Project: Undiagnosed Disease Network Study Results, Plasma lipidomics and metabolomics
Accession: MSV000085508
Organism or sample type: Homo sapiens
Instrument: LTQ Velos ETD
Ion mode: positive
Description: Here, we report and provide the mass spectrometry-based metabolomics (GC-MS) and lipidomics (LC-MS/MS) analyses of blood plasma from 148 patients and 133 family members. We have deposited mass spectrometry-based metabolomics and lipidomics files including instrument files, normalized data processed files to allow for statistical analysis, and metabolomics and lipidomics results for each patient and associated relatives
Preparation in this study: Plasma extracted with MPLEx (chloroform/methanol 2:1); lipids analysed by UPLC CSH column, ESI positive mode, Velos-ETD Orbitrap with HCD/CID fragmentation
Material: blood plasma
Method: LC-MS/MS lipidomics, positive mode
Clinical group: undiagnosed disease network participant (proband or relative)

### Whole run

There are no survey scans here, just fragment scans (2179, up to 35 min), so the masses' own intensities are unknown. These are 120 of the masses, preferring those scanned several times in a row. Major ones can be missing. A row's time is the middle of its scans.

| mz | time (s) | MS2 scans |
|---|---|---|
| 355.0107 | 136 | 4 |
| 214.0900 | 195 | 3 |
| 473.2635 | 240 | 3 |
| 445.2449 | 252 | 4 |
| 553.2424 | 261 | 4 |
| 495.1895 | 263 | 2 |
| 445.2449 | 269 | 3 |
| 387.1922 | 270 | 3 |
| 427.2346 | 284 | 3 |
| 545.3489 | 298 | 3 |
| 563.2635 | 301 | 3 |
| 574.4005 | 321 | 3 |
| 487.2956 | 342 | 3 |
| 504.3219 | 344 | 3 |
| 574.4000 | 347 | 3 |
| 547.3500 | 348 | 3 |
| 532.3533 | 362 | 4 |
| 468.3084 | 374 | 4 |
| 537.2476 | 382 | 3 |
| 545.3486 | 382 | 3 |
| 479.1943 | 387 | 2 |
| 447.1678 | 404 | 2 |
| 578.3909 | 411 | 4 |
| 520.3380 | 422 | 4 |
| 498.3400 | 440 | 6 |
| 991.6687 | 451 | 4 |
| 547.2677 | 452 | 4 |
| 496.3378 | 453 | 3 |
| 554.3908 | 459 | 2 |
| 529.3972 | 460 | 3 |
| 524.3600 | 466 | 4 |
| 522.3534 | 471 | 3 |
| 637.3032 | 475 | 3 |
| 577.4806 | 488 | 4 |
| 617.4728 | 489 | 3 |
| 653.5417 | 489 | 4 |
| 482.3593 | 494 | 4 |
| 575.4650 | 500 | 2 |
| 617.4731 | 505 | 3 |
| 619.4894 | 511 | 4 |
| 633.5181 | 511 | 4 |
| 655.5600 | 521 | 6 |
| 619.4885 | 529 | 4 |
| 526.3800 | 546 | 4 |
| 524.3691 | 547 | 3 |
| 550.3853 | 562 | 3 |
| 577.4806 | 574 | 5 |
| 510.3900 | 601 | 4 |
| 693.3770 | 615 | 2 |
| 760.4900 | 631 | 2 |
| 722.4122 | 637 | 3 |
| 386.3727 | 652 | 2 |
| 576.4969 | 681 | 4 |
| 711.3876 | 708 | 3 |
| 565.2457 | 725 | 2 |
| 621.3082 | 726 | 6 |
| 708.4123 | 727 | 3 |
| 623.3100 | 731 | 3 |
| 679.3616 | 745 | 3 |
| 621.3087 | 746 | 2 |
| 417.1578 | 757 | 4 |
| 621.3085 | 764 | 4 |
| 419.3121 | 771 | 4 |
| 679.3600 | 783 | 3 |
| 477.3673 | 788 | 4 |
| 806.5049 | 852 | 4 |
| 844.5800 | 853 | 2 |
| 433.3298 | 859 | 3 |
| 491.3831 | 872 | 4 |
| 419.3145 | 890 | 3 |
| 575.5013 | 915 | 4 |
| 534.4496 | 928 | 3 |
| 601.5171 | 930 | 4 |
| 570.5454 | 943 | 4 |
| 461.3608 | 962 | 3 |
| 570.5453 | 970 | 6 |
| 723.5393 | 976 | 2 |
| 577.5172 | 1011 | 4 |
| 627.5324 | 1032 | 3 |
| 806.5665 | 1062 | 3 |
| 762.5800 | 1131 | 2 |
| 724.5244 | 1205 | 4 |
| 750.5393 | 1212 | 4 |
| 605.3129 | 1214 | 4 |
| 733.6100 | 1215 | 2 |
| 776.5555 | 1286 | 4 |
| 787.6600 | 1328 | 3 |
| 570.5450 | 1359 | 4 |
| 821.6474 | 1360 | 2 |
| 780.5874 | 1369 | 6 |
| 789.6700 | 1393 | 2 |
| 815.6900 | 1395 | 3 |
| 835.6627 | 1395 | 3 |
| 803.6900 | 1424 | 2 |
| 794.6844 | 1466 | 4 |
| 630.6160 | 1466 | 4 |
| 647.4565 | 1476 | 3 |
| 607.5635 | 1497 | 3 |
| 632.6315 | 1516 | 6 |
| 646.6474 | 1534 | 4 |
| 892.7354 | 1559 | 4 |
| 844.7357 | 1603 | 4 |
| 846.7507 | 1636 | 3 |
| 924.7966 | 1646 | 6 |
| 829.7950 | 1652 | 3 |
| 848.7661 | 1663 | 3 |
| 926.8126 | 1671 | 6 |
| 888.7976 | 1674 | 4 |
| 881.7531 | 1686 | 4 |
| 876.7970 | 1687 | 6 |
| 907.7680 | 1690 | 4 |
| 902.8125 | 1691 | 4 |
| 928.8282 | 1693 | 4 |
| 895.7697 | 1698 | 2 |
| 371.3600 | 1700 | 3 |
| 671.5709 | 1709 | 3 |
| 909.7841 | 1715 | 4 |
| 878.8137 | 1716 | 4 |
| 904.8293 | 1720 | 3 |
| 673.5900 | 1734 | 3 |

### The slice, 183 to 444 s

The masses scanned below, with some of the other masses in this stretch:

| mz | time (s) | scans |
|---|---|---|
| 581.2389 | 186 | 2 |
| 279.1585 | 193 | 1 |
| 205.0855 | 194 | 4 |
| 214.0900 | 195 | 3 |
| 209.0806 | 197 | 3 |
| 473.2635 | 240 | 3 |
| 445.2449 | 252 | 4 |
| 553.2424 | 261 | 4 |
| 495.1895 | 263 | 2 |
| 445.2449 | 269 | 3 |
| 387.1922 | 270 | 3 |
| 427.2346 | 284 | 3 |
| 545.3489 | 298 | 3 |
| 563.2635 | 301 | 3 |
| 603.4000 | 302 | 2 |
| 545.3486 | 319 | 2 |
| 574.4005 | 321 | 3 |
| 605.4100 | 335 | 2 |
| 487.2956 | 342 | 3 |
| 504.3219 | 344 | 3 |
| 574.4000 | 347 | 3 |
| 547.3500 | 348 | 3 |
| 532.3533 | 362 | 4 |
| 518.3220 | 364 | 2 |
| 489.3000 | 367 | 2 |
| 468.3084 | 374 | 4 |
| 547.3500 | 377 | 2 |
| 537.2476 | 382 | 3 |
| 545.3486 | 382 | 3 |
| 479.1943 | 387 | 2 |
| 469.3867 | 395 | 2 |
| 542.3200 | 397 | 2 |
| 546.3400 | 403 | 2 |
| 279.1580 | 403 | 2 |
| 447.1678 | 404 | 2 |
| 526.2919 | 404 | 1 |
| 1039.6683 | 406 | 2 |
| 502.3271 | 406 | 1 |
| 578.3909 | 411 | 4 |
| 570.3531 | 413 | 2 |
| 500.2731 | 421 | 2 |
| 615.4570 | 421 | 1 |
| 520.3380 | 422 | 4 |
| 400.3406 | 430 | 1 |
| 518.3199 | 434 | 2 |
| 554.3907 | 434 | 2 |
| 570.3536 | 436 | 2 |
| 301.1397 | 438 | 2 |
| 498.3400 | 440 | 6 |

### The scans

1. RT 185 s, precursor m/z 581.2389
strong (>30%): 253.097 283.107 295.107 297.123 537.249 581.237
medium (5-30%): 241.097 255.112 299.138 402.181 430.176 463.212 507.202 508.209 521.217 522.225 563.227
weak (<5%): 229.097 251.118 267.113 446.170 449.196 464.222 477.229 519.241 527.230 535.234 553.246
C33H33N4O6+; most likely C33H32N4O6 as [M+H]+. No structure assigned. Class: Tetrapyrroles and derivatives.
Peaks: 229.097 C13H13N2O2+; 241.097 C14H13N2O2+; 251.118 C16H15N2O+; 253.097 C15H13N2O2+; 255.112 C15H15N2O2+; 283.107 C16H15N2O3+; 295.107 C17H15N2O3+; 297.123 C17H17N2O3+; 299.138 C17H19N2O3+; 402.181 C24H24N3O3+; 430.176 C25H24N3O4+; 446.170 C25H24N3O5+; 449.196 C28H25N4O2+; 507.202 C30H27N4O4+ (C3H6O2 lost); 508.209 C32H30NO5+ (CH3N3O lost); 521.217 C31H29N4O4+ (C2H4O2 lost); 537.249 C32H33N4O4+ (CO2 lost); 563.227 C33H31N4O5+ (H2O lost); 581.237 C33H33N4O6+ (precursor)
Possible structures for C33H32N4O6 [M+H]+ (probability): C#CC1=C(C)C(=O)NC1=Cc1[nH]c(C=C2N=C(C=C3NC(=O)C(C=C)=C3C)C(C)=C2CCC(=O)O)c(CCC(=O)O)c1C (in silico) 7%; C=CC1=C(C)C(=Cc2[nH]c(C=C3NC(=O)C(C=CC(=O)O)=C3C)c(C)c2C=C)N=C1C=C1NC(=O)C(CCC(=O)O)=C1C (in silico) 3%; not listed 90%

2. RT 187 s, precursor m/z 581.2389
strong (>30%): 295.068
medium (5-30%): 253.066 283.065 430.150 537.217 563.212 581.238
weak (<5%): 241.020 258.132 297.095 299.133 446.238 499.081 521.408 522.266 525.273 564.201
Best ion formula, uncertain: C33H33N4O6+. This scan alone may not settle the call.

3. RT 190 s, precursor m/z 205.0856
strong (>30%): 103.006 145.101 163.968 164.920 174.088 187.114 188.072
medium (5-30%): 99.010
Best ion formula, uncertain: C12H13O3+. This scan alone may not settle the call.

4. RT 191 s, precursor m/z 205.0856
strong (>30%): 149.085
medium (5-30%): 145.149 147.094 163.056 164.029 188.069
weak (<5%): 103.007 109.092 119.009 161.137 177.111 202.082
Best ion formula, uncertain: C12H13O3+. This scan alone may not settle the call. Much of the strong signal is not assigned to this ion.

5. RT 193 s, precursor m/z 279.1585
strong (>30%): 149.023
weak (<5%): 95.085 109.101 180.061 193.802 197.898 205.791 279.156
[M+H]+ of C16H22O4; a weak lead is Dibutyl phthalate, CCCCOC(=O)c1ccccc1C(=O)OCCCC or something close to it. Class: Benzene and substituted derivatives.
Peaks: 149.023 C8H5O3+; 279.156 C16H23O4+ (precursor)

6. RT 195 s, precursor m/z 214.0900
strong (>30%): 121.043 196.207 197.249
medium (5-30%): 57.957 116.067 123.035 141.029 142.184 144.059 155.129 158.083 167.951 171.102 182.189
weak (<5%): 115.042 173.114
Formula: undetermined. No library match.

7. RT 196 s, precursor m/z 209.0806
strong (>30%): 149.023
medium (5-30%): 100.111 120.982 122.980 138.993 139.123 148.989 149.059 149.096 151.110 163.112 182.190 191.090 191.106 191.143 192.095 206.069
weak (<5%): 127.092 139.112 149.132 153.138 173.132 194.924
Best ion formula, uncertain: C11H13O4+.

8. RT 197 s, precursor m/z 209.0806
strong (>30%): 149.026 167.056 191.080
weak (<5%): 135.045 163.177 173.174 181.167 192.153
Best ion formula, uncertain: C11H13O4+. This scan alone may not settle the call. Much of the strong signal is not assigned to this ion.

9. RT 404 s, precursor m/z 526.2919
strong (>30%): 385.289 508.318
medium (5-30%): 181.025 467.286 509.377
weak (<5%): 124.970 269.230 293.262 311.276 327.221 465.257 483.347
Best ion formula, uncertain: C30H36N7O2+. This scan alone may not settle the call. Much of the strong signal is not assigned to this ion.

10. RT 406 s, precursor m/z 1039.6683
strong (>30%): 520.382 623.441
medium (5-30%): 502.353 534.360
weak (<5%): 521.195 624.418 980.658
Best ion formula, uncertain: C52H101N2O14P2+. This scan alone may not settle the call. Much of the strong signal is not assigned to this ion.

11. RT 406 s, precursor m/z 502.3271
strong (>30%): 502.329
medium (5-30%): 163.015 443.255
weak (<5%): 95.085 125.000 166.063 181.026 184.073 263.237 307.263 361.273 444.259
Best ion formula, uncertain: C26H49NO6P+.
Peaks: 125.000 C2H6O4P+; 163.015 C5H8O4P+; 166.063 C5H13NO3P+; 181.026 C5H10O5P+; 184.073 C5H15NO4P+; 361.273 C23H37O3+; 443.255 C23H40O6P+ (C3H9N lost); 502.329 C26H49NO6P+ (precursor)

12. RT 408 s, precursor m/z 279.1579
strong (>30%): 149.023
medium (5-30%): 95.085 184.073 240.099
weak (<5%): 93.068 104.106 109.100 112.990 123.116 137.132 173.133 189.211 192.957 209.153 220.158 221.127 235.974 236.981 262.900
[M+H]+ of C16H22O4; a weak lead is Dibutyl phthalate, CCCCOC(=O)c1ccccc1C(=O)OCCCC or something close to it. Class: Benzene and substituted derivatives.
Peaks: 95.085 C7H11+; 109.100 C8H13+; 149.023 C8H5O3+

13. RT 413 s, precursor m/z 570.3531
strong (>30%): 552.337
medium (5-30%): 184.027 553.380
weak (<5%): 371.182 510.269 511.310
Composition C30H53NO7P+; not identified further. This scan alone may not settle the call.

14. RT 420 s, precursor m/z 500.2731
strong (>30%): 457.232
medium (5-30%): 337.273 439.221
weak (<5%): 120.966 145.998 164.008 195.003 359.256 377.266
Tentatively the lipid LPE 18:2 (C23H44NO7P, [M+Na]+).
Peaks: 337.273 C21H37O3+; 439.221 C21H37NaO6P+ (C2H7NO lost); 457.232 C21H39NaO7P+ (C2H5N lost)

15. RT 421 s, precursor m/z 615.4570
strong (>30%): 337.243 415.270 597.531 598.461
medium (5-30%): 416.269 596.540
Composition C36H64NaO6+; not identified further. This ion alone may not settle the call.

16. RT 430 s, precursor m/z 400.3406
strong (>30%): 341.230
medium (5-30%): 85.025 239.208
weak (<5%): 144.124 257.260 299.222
Best ion formula, uncertain: C23H46NO4+. Much of the strong signal is not assigned to this ion.

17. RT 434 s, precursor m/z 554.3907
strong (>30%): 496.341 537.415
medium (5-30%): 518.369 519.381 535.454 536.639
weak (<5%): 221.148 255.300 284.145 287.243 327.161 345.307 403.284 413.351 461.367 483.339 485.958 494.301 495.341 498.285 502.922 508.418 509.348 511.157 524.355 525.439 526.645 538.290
Best ion formula, uncertain: C26H57N3O7P+. This scan alone may not settle the call.

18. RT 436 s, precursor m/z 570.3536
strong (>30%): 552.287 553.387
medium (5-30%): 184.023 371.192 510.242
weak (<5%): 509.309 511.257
Composition C30H53NO7P+; not identified further. This scan alone may not settle the call. Much of the strong signal is not assigned to this ion.

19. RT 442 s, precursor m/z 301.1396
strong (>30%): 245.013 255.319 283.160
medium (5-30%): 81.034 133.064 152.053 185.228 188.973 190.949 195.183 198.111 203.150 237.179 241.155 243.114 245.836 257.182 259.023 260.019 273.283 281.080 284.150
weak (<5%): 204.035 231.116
Composition C16H22NaO4+; not identified further. This ion alone may not settle the call.

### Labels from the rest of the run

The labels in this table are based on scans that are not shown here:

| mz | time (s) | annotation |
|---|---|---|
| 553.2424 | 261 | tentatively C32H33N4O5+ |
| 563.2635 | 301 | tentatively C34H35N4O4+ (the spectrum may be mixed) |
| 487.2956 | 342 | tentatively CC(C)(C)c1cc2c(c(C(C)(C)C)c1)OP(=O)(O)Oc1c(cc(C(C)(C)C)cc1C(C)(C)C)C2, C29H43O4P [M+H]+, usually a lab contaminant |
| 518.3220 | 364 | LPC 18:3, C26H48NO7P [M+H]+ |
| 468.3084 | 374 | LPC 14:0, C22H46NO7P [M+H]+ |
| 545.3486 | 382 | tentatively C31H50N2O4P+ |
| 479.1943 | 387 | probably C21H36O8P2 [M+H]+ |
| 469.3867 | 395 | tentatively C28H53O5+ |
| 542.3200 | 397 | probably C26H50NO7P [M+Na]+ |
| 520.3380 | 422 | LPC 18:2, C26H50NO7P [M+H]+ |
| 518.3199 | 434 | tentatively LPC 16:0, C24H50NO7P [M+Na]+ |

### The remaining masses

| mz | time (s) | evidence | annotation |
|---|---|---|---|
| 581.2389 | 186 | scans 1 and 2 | probably C33H32N4O6 [M+H]+ |
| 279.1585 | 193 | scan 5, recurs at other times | tentatively Dibutyl phthalate or an isomer, C16H22O4 [M+H]+, usually a lab contaminant (perhaps background, or a peak's tail) |
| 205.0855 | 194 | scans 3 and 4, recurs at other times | tentatively C12H13O3+ (perhaps background, or a peak's tail) |
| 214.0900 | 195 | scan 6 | not assigned |
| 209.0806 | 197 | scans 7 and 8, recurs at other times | tentatively C11H13O4+ (perhaps background, or a peak's tail) |
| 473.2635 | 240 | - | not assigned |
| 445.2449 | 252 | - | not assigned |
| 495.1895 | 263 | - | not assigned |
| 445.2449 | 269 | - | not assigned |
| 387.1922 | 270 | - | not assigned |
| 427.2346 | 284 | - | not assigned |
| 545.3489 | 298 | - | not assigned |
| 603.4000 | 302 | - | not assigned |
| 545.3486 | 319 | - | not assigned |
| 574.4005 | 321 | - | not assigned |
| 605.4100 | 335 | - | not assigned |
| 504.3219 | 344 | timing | probably [M+NH4]+ of the molecule that gives 487.2956 (C29H43O4P), usually a lab contaminant |
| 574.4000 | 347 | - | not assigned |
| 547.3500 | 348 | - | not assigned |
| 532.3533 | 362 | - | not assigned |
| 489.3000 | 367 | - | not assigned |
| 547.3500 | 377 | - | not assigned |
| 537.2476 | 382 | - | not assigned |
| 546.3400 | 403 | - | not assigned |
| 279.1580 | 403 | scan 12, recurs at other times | tentatively Dibutyl phthalate or an isomer, C16H22O4 [M+H]+, usually a lab contaminant (perhaps background, or a peak's tail) |
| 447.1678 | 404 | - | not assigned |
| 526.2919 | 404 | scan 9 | tentatively C30H36N7O2+ (the spectrum may be mixed) |
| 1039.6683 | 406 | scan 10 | tentatively C52H101N2O14P2+ (the spectrum may be mixed) |
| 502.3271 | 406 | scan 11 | tentatively C26H49NO6P+ |
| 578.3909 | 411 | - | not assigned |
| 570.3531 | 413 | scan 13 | probably C30H53NO7P+ |
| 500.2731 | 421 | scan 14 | tentatively LPE 18:2, C23H44NO7P [M+Na]+ |
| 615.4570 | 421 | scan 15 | probably C36H64NaO6+ |
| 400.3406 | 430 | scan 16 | tentatively C23H46NO4+ (the spectrum may be mixed) |
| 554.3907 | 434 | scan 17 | tentatively C26H57N3O7P+ |
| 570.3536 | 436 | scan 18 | probably C30H53NO7P+ (the spectrum may be mixed) |
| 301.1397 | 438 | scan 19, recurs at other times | probably C16H22NaO4+ (perhaps background, or a peak's tail) |
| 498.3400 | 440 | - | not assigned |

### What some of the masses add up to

- At 342 s, 2 masses probably come from one molecule, tentatively CC(C)(C)c1cc2c(c(C(C)(C)C)c1)OP(=O)(O)Oc1c(cc(C(C)(C)C)cc1C(C)(C)C)C2 (C29H43O4P), usually a lab contaminant: 487.2956 [M+H]+ and 504.3219 [M+NH4]+.